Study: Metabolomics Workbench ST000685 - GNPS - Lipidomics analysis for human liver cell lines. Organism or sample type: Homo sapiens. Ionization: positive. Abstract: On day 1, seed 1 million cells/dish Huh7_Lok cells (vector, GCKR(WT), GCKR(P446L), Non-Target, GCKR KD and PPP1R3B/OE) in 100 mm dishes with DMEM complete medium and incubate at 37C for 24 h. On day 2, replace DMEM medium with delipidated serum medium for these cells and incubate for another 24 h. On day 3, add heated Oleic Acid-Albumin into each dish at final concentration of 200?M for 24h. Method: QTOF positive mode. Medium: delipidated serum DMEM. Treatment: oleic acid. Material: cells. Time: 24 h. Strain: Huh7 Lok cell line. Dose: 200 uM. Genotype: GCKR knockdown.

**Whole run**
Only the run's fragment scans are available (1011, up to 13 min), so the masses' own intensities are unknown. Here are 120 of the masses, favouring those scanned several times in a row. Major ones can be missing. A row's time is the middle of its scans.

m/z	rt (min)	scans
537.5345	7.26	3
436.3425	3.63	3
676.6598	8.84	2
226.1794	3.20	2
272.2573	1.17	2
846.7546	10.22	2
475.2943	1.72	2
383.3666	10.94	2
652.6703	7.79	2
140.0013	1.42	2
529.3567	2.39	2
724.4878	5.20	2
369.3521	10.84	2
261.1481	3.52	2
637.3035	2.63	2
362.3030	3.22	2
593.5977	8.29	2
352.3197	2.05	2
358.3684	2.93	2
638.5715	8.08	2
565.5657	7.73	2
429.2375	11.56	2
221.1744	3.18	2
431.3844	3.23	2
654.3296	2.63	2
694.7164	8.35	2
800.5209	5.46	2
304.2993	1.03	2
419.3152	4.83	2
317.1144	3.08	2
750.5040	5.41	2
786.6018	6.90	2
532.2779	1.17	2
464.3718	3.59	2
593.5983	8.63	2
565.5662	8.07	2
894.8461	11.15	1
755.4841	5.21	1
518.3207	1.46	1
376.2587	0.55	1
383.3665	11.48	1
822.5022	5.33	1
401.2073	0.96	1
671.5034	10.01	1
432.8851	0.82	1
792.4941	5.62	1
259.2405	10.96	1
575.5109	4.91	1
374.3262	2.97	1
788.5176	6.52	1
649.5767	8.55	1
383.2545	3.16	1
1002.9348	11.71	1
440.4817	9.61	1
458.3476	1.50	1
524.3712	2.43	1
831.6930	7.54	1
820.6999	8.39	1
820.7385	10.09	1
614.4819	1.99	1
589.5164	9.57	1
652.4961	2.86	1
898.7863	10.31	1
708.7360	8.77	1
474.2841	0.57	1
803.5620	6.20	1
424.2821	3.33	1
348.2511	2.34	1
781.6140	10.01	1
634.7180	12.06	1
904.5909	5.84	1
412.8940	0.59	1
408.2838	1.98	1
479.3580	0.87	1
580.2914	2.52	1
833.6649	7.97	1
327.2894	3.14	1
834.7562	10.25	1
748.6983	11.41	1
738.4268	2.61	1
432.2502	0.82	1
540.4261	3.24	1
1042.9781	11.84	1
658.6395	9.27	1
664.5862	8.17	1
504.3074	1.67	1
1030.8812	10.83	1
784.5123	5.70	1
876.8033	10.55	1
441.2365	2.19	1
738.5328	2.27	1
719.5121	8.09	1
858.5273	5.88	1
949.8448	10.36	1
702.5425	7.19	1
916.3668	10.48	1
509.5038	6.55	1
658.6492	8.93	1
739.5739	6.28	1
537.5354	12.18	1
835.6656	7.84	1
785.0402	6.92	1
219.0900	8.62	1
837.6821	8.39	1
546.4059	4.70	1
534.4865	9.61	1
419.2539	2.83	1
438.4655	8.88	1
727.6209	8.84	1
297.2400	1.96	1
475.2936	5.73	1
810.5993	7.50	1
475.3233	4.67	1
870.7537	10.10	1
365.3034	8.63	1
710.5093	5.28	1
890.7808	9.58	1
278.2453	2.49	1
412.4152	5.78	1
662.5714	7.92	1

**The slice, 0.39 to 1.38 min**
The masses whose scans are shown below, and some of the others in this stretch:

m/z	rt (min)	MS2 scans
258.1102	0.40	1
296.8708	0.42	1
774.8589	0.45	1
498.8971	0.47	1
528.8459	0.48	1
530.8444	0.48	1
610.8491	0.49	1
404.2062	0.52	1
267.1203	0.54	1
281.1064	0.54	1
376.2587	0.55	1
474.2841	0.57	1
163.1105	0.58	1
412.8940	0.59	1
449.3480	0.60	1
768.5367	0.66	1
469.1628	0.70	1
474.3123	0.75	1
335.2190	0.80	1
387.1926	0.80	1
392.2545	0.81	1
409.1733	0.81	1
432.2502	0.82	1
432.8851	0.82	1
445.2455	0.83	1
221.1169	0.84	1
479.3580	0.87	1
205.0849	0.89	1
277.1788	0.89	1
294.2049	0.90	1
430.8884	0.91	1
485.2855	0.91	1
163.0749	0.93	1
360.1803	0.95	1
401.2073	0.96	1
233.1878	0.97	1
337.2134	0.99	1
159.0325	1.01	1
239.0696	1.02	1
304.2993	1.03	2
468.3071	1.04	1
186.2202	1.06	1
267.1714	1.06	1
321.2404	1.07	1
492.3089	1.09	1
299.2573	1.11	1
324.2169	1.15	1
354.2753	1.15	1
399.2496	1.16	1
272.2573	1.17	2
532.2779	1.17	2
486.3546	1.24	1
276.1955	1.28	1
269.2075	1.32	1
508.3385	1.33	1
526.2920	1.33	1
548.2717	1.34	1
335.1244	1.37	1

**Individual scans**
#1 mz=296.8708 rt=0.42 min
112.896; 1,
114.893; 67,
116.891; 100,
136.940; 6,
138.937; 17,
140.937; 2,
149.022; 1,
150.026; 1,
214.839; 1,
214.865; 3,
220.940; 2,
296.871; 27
Likely inorganic or metal-containing ion.

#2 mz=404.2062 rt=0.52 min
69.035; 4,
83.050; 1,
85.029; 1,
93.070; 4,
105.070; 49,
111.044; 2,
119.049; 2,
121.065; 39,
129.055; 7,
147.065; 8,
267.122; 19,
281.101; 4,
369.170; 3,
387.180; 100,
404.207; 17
C22H30NO6+; most likely C22H26O6 as [M+NH4]+. No structure assigned.
Fragment ions:
  93.070 = C7H9+
  105.070 = C8H9+
  121.065 = C8H9O+
  129.055 = C6H9O3+
  147.065 = C6H11O4+
  267.122 = C14H19O5+ loss of C8H11NO
  281.101 = C14H17O6+ loss of C8H13N
  387.180 = C22H27O6+ loss of NH3
  404.207 = C22H30NO6+ precursor
Ranked candidates for C22H26O6 [M+NH4]+:
  Cc1ccc(C2OC3COC(c4ccc(C)cc4)OC3C(C(O)CO)O2)cc1: 0.47
  Cc1cccc(C2OC3COC(c4cccc(C)c4)OC3C(C(O)CO)O2)c1: 0.06
  Cc1ccccc1C1OC2COC(c3ccccc3C)OC2C(C(O)CO)O1: 0.05
  Cc1ccc(C2OCC(C3OC(c4ccc(C)cc4)OC3C(O)CO)O2)cc1: 0.04
  other: 0.38

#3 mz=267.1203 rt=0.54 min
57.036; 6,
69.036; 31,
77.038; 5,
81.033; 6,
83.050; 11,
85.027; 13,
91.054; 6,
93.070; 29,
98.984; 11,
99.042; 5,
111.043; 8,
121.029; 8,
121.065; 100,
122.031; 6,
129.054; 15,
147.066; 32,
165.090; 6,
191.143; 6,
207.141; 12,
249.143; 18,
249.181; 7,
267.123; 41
Composition C14H19O5+; not identified further.
Fragment ions:
  77.038 = C6H5+ loss of C8H14O5
  81.033 = C5H5O+ loss of C9H14O4
  83.050 = C5H7O+ loss of C9H12O4
  85.027 = C4H5O2+ loss of C10H14O3
  91.054 = C7H7+ loss of C7H12O5
  93.070 = C7H9+ loss of C7H10O5
  111.043 = C6H7O2+ loss of C8H12O3
  121.029 = C7H5O2+ loss of C7H14O3
  121.065 = C8H9O+ loss of C6H10O4
  129.054 = C6H9O3+ loss of C8H10O2
  165.090 = C10H13O2+ loss of C4H6O3
  267.123 = C14H19O5+ precursor
Ranked candidates for C14H20O6 [M+H-H2O]+:
  Cc1ccc(C2OC(CO)C(O)C(C(O)CO)O2)cc1: 0.06
  Cc1ccc(C2OCC(O)C(C(O)C(O)CO)O2)cc1: 0.06
  other: 0.88

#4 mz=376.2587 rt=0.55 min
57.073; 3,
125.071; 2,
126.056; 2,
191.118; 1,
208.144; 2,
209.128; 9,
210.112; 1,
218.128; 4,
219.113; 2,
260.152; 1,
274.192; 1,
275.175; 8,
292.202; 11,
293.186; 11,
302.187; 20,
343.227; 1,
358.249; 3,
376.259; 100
Composition C21H34N3O3+; not identified further. Class: Benzene and substituted derivatives.
Fragment ions:
  125.071 = C6H9N2O+
  126.056 = C6H8NO2+
  191.118 = C11H15N2O+ loss of C10H19NO2
  208.144 = C11H18N3O+ loss of C10H16O2
  209.128 = C11H17N2O2+ loss of C10H17NO
  210.112 = C11H16NO3+ loss of C10H18N2
  218.128 = C12H16N3O+ loss of C9H18O2
  219.113 = C12H15N2O2+ loss of C9H19NO
  275.175 = C16H23N2O2+ loss of C5H11NO
  292.202 = C16H26N3O2+ loss of C5H8O
  293.186 = C16H25N2O3+ loss of C5H9N
  302.187 = C17H24N3O2+ loss of C4H10O
  358.249 = C21H32N3O2+ loss of H2O
  376.259 = C21H34N3O3+ precursor

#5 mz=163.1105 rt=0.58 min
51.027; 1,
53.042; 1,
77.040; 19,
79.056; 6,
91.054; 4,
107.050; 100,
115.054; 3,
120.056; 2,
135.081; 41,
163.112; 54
Composition C11H15O+; not identified further.
Fragment ions:
  107.050 = C7H7O+ loss of C4H8
  135.081 = C9H11O+ loss of C2H4
  163.112 = C11H15O+ precursor

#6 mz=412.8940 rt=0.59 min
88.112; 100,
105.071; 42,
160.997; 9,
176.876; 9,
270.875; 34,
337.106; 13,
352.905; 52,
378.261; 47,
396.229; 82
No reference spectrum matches. Formula: undetermined. Fragments with one fitting formula: 105.071 C8H9+, 88.112 C5H14N+.

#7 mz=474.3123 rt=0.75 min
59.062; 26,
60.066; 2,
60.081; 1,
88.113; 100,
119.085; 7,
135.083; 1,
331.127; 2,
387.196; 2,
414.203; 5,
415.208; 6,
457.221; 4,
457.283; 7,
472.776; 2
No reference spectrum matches. Formula candidates: C30H40N3O2+ 0.40. Fragments with one fitting formula: 119.085 C9H11+, 88.113 C5H14N+.

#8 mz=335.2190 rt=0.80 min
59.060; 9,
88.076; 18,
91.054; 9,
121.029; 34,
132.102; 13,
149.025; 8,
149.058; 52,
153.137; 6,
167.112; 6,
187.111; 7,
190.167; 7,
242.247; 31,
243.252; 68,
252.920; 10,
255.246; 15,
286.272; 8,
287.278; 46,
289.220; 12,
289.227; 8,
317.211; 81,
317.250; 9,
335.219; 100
Best ion formula, uncertain: C20H31O4+. The call may need more than this one scan.

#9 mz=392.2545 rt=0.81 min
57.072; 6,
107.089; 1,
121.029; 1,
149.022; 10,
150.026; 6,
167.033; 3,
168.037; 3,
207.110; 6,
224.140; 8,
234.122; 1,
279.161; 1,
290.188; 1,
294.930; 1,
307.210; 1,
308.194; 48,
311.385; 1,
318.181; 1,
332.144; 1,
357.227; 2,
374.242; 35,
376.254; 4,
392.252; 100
C21H34N3O4+; most likely C21H33N3O4 as [M+H]+. No structure assigned. Class: Benzene and substituted derivatives.
Fragment ions:
  149.022 = C8H5O3+
  167.033 = C8H7O4+
  224.140 = C11H18N3O2+ loss of C10H16O2
  308.194 = C16H26N3O3+ loss of C5H8O
  374.242 = C21H32N3O3+ loss of H2O
  392.252 = C21H34N3O4+ precursor
Ranked candidates for C21H33N3O4 [M+H]+:
  CC(C)(C)C(=O)Nc1cc(NC(=O)C(C)(C)C)c(O)c(NC(=O)C(C)(C)C)c1 (in silico): 0.12
  other: 0.88

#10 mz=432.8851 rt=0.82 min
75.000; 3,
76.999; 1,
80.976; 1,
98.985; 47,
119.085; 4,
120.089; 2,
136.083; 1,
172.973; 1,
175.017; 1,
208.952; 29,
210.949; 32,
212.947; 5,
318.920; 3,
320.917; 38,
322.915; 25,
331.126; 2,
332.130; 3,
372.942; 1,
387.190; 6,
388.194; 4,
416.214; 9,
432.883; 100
Likely inorganic or metal-containing ion.

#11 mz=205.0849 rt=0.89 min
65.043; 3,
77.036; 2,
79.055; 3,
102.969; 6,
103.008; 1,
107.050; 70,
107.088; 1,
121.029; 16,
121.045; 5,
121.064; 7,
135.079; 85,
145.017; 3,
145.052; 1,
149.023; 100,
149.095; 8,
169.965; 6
Composition C12H13O3+; not identified further.
Fragment ions:
  107.050 = C7H7O+ loss of C5H6O2
  121.029 = C7H5O2+ loss of C5H8O
  121.064 = C8H9O+ loss of C4H4O2
  135.079 = C9H11O+ loss of C3H2O2
  149.023 = C8H5O3+ loss of C4H8
  149.095 = C10H13O+ loss of C2O2
Ranked candidates for C12H14O4 [M+H-H2O]+:
  Monobutyl phthalate, CCCCOC(=O)c1ccccc1C(=O)O: 0.07
  Diethyl phthalate, CCOC(=O)c1ccccc1C(=O)OCC: 0.05
  other: 0.88

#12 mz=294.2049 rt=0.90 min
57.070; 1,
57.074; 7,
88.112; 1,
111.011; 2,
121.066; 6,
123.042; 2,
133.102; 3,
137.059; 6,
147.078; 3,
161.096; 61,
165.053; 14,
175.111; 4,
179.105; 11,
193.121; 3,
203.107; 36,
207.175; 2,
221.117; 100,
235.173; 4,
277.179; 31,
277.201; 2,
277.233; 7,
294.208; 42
Composition C17H28NO3+; not identified further.
Fragment ions:
  121.066 = C8H9O+ loss of C9H19NO2
  137.059 = C8H9O2+ loss of C9H19NO
  161.096 = C11H13O+ loss of C6H15NO2
  165.053 = C9H9O3+ loss of C8H19N
  175.111 = C12H15O+ loss of C5H13NO2
  179.105 = C11H15O2+ loss of C6H13NO
  221.117 = C13H17O3+ loss of C4H11N
  277.179 = C17H25O3+ loss of NH3
  294.208 = C17H28NO3+ precursor

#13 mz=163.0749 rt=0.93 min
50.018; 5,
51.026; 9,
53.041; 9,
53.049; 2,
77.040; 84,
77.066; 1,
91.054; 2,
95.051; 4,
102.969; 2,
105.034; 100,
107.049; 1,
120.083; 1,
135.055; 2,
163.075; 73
Best ion formula, uncertain: C10H11O2+. The call may need more than this one scan.
Fragment ions:
  105.034 = C7H5O+ loss of C3H6O
  163.075 = C10H11O2+ precursor
Ranked candidates for C10H10O2 [M+H]+:
  Allyl benzoate, C=CCOC(=O)c1ccccc1: 0.23
  Benzoylacetone, CC(=O)CC(=O)c1ccccc1: 0.05
  cyclopropyl benzoate, O=C(OC1CC1)c1ccccc1: 0.03
  other: 0.69

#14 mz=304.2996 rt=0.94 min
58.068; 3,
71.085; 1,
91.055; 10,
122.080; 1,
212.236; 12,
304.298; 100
[M]+ of C21H38N: Benzododecinium, CCCCCCCCCCCC[N+](C)(C)Cc1ccccc1, or an isomer much like it. Class: Benzene and substituted derivatives.
Fragment ions:
  71.085 = C5H11+
  91.055 = C7H7+
  212.236 = C14H30N+ loss of C7H8
  304.298 = C21H38N+ precursor

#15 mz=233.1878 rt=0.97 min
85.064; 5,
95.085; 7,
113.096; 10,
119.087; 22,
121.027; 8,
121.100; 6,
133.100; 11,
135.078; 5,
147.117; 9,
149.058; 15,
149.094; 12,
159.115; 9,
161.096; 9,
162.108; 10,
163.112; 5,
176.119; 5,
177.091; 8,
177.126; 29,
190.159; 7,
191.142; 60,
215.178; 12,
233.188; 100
Composition C16H25O+; not identified further.
Fragment ions:
  85.064 = C5H9O+ loss of C11H16
  95.085 = C7H11+ loss of C9H14O
  113.096 = C7H13O+ loss of C9H12
  121.100 = C9H13+ loss of C7H12O
  133.100 = C10H13+ loss of C6H12O
  147.117 = C11H15+ loss of C5H10O
  161.096 = C11H13O+ loss of C5H12
  163.112 = C11H15O+ loss of C5H10
  177.126 = C12H17O+ loss of C4H8
  191.142 = C13H19O+ loss of C3H6
  215.178 = C16H23+ loss of H2O
  233.188 = C16H25O+ precursor

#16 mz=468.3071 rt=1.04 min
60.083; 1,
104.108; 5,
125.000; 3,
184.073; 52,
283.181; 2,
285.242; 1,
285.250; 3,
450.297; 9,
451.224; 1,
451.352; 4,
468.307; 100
Level 3: LPC 14:0 | C22H46NO7P | [M+H]+.
Fragment ions:
  125.000 = C2H6O4P+
  184.073 = C5H15NO4P+
  450.297 = C22H45NO6P+ loss of H2O
  468.307 = C22H47NO7P+ precursor

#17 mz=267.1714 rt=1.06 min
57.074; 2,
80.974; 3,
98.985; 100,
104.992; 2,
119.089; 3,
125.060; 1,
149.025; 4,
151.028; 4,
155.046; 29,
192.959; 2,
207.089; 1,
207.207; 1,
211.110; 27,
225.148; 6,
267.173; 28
Tributyl phosphate, CCCCOP(=O)(OCCCC)OCCCC; C12H27O4P, [M+H]+. No standard was run. Class: Organic phosphoric acids and derivatives.
Fragment ions:
  98.985 = H4O4P+ loss of C12H24
  155.046 = C4H12O4P+ loss of C8H16
  211.110 = C8H20O4P+ loss of C4H8
  267.173 = C12H28O4P+ precursor
Ranked candidates for C12H27O4P [M+H]+:
  Tributyl phosphate, CCCCOP(=O)(OCCCC)OCCCC: 0.91
  other: 0.09

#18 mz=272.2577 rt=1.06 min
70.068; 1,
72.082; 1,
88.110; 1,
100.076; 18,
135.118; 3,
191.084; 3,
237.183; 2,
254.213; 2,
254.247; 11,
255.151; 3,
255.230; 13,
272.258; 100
Composition C16H34NO2+; not identified further.
Fragment ions:
  100.076 = C5H10NO+ loss of C11H24O
  135.118 = C10H15+
  254.247 = C16H32NO+ loss of H2O
  255.230 = C16H31O2+ loss of NH3
  272.258 = C16H34NO2+ precursor

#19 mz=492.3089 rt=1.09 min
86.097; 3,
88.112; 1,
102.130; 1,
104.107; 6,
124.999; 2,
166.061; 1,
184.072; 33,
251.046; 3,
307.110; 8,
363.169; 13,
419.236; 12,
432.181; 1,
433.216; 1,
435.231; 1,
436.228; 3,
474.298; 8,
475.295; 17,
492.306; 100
lysophosphatidylcholine; LPC 16:2; C24H46NO7P; [M+H]+. Double-bond position and branching are not determined.
Fragment ions:
  86.097 = C5H12N+
  104.107 = C5H14NO+
  124.999 = C2H6O4P+
  184.072 = C5H15NO4P+
  251.046 = C12H12O4P+
  474.298 = C24H45NO6P+ loss of H2O
  492.306 = C24H47NO7P+ precursor

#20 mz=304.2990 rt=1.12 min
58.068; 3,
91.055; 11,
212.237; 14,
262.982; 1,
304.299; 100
[M]+ of C21H38N: Benzododecinium, CCCCCCCCCCCC[N+](C)(C)Cc1ccccc1, or an isomer much like it. Class: Benzene and substituted derivatives.
Fragment ions:
  91.055 = C7H7+
  212.237 = C14H30N+ loss of C7H8
  304.299 = C21H38N+ precursor

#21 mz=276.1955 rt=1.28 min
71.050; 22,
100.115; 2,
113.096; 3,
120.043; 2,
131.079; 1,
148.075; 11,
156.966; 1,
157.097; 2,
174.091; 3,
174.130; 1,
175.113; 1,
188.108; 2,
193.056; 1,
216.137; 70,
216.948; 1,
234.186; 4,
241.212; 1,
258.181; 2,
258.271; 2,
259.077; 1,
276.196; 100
Composition C17H26NO2+; not identified further.
Fragment ions:
  71.050 = C4H7O+
  148.075 = C9H10NO+ loss of C8H16O
  174.091 = C11H12NO+ loss of C6H14O
  216.137 = C14H18NO+ loss of C3H8O
  234.186 = C15H24NO+ loss of C2H2O
  276.196 = C17H26NO2+ precursor

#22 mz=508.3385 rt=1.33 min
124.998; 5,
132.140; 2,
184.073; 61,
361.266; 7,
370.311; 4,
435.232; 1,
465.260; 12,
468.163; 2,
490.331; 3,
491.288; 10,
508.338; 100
Likely the lipid LPC 17:1 (C25H50NO7P, [M+H]+).
Fragment ions:
  184.073 = C5H15NO4P+
  490.331 = C25H49NO6P+ loss of H2O
  508.338 = C25H51NO7P+ precursor

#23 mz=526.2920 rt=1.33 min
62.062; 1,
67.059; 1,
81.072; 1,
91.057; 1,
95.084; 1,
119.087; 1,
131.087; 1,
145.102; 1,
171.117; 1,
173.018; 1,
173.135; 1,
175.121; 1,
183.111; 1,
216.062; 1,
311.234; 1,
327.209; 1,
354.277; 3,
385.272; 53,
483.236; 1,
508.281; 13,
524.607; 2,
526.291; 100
lysophosphatidylethanolamine; LPE 22:6; C27H44NO7P; [M+H]+.
Fragment ions:
  385.272 = C25H37O3+ loss of C2H8NO4P
  508.281 = C27H43NO6P+ loss of H2O
  526.291 = C27H45NO7P+ precursor

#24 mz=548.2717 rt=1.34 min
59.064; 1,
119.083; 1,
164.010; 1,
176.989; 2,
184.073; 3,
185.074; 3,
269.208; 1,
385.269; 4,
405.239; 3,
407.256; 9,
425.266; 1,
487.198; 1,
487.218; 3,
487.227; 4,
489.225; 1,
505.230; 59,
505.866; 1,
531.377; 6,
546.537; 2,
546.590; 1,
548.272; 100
Elutes with scan 23, and the two masses fit one molecule, C27H44NO7P, as [M+H]+ there and [M+Na]+ here. The ion is then C27H44NNaO7P+.
Fragment ions:
  487.218 = C25H37NaO6P+ loss of C2H7NO
  505.230 = C25H39NaO7P+ loss of C2H5N
  548.272 = C27H44NNaO7P+ precursor

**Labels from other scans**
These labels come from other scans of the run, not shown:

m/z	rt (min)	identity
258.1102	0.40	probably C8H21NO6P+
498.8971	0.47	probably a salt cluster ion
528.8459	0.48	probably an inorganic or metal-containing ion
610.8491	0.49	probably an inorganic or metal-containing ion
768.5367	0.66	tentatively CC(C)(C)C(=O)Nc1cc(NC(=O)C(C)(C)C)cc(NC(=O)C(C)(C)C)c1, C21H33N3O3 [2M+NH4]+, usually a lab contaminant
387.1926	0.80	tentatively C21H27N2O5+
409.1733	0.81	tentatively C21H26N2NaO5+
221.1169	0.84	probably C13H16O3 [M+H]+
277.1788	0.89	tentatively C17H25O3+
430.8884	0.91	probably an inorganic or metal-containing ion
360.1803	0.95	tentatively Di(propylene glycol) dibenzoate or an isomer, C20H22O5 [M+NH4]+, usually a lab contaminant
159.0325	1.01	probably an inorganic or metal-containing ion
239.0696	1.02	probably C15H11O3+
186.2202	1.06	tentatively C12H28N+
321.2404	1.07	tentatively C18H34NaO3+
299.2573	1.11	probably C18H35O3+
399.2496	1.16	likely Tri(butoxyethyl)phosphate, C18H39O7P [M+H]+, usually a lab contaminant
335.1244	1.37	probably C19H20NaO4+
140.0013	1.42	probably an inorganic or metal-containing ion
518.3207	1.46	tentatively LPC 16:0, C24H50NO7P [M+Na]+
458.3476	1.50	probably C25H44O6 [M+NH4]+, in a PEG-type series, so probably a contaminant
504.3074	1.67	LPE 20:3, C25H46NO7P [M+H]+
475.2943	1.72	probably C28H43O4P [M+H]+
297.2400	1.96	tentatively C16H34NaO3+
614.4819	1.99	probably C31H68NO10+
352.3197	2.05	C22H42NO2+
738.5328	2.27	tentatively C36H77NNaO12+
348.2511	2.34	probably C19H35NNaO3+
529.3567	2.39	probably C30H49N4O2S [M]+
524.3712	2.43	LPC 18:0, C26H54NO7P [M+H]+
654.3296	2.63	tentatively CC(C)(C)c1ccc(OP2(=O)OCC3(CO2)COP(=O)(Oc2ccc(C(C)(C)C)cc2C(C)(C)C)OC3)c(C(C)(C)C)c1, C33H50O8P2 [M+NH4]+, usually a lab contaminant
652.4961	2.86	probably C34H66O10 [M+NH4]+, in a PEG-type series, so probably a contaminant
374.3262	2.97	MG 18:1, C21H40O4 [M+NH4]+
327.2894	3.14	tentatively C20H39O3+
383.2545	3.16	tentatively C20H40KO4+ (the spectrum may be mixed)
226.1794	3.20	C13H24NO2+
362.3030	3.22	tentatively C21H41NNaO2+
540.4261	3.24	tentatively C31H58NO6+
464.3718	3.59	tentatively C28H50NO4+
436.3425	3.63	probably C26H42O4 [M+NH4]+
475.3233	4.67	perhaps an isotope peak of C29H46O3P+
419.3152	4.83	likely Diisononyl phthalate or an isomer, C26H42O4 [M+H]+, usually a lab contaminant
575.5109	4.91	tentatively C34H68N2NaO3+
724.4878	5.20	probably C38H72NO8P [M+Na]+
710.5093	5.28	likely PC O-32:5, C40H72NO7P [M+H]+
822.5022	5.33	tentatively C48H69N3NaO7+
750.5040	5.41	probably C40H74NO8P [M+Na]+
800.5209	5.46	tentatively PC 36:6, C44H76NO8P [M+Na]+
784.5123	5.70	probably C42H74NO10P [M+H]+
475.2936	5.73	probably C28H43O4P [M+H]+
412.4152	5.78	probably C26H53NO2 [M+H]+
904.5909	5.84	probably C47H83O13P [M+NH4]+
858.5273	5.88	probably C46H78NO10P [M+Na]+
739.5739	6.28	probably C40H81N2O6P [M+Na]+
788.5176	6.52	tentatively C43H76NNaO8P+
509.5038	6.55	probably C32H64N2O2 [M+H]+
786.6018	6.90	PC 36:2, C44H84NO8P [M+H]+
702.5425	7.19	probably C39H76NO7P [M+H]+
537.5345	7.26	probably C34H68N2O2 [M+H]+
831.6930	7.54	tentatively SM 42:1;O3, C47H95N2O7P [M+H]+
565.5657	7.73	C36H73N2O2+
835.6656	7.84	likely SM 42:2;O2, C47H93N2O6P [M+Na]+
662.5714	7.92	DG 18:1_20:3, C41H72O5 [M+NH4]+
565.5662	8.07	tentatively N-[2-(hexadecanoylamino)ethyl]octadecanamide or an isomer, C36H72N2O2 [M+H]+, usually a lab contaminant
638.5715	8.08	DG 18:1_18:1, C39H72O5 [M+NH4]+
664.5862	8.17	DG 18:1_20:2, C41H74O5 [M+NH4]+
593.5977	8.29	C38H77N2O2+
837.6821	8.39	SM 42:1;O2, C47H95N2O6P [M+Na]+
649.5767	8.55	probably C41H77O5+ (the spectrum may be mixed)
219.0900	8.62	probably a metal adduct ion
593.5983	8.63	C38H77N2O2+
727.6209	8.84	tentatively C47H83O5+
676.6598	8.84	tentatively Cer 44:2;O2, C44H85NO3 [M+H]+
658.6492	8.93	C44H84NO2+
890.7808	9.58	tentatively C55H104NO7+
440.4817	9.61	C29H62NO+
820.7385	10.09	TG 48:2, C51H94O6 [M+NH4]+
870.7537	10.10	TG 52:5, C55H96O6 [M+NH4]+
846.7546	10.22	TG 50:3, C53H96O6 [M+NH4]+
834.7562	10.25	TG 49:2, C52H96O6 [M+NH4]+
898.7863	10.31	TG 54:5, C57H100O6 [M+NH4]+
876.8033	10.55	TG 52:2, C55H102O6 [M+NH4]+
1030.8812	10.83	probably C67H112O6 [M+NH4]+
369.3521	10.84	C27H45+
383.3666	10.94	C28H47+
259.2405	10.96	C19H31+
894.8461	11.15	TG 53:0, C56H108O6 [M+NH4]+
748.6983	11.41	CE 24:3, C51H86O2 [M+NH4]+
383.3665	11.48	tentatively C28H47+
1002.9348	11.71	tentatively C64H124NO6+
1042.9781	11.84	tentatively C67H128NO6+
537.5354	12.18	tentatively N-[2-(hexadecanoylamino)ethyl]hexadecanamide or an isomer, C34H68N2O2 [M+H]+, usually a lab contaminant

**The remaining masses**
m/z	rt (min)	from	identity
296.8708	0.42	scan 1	probably an inorganic or metal-containing ion
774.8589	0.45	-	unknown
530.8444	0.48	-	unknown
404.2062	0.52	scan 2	probably C22H26O6 [M+NH4]+
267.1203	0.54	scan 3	C14H19O5+
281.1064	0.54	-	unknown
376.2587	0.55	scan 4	C21H34N3O3+
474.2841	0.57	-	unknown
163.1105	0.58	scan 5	C11H15O+
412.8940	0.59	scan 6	unknown
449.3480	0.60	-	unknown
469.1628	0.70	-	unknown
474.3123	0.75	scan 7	unknown
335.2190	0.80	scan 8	tentatively C20H31O4+
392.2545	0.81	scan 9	probably C21H33N3O4 [M+H]+
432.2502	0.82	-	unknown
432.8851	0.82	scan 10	probably an inorganic or metal-containing ion
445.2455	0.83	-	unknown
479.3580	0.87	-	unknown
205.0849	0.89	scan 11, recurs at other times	C12H13O3+ (perhaps background, or a peak's tail)
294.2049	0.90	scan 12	C17H28NO3+
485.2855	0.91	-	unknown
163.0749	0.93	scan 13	tentatively C10H11O2+
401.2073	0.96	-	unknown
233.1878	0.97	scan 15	C16H25O+
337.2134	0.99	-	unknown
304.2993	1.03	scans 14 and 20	Benzododecinium or an isomer, C21H38N [M]+, usually a lab contaminant
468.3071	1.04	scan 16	LPC 14:0, C22H46NO7P [M+H]+
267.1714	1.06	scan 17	Tributyl phosphate, C12H27O4P [M+H]+, usually a lab contaminant
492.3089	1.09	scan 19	LPC 16:2, C24H46NO7P [M+H]+
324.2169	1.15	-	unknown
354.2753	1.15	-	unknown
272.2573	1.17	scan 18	C16H34NO2+
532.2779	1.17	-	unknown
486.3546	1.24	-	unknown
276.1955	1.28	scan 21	C17H26NO2+
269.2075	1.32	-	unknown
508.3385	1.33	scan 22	likely LPC 17:1, C25H50NO7P [M+H]+
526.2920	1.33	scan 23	LPE 22:6, C27H44NO7P [M+H]+
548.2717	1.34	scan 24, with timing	probably [M+Na]+ of the molecule that gives 526.2920 (LPE 22:6)
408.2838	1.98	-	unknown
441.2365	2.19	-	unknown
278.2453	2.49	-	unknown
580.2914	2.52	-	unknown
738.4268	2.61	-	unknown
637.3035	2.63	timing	probably [M+H]+ of the molecule that gives 654.3296 (C33H50O8P2), usually a lab contaminant
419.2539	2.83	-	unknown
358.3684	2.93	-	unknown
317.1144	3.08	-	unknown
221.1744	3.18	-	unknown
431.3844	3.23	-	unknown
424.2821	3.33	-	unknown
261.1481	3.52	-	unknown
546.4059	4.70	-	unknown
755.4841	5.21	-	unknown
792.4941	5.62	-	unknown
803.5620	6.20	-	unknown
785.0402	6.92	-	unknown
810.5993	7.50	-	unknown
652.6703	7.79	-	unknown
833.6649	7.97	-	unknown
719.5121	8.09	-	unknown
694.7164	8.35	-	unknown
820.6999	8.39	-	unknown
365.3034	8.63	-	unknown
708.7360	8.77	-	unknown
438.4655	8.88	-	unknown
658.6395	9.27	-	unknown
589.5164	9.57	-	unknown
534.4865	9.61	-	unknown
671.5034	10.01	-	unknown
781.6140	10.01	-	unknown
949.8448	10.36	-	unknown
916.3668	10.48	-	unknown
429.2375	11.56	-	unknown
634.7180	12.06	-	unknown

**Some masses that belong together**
- At 1.33 min, 2 masses probably come from one molecule, LPE 22:6 (C27H44NO7P): 526.2920 [M+H]+ and 548.2717 [M+Na]+.
- At 2.63 min, 2 masses probably come from one molecule, tentatively CC(C)(C)c1ccc(OP2(=O)OCC3(CO2)COP(=O)(Oc2ccc(C(C)(C)C)cc2C(C)(C)C)OC3)c(C(C)(C)C)c1 (C33H50O8P2), usually a lab contaminant: 654.3296 [M+NH4]+ and 637.3035 [M+H]+.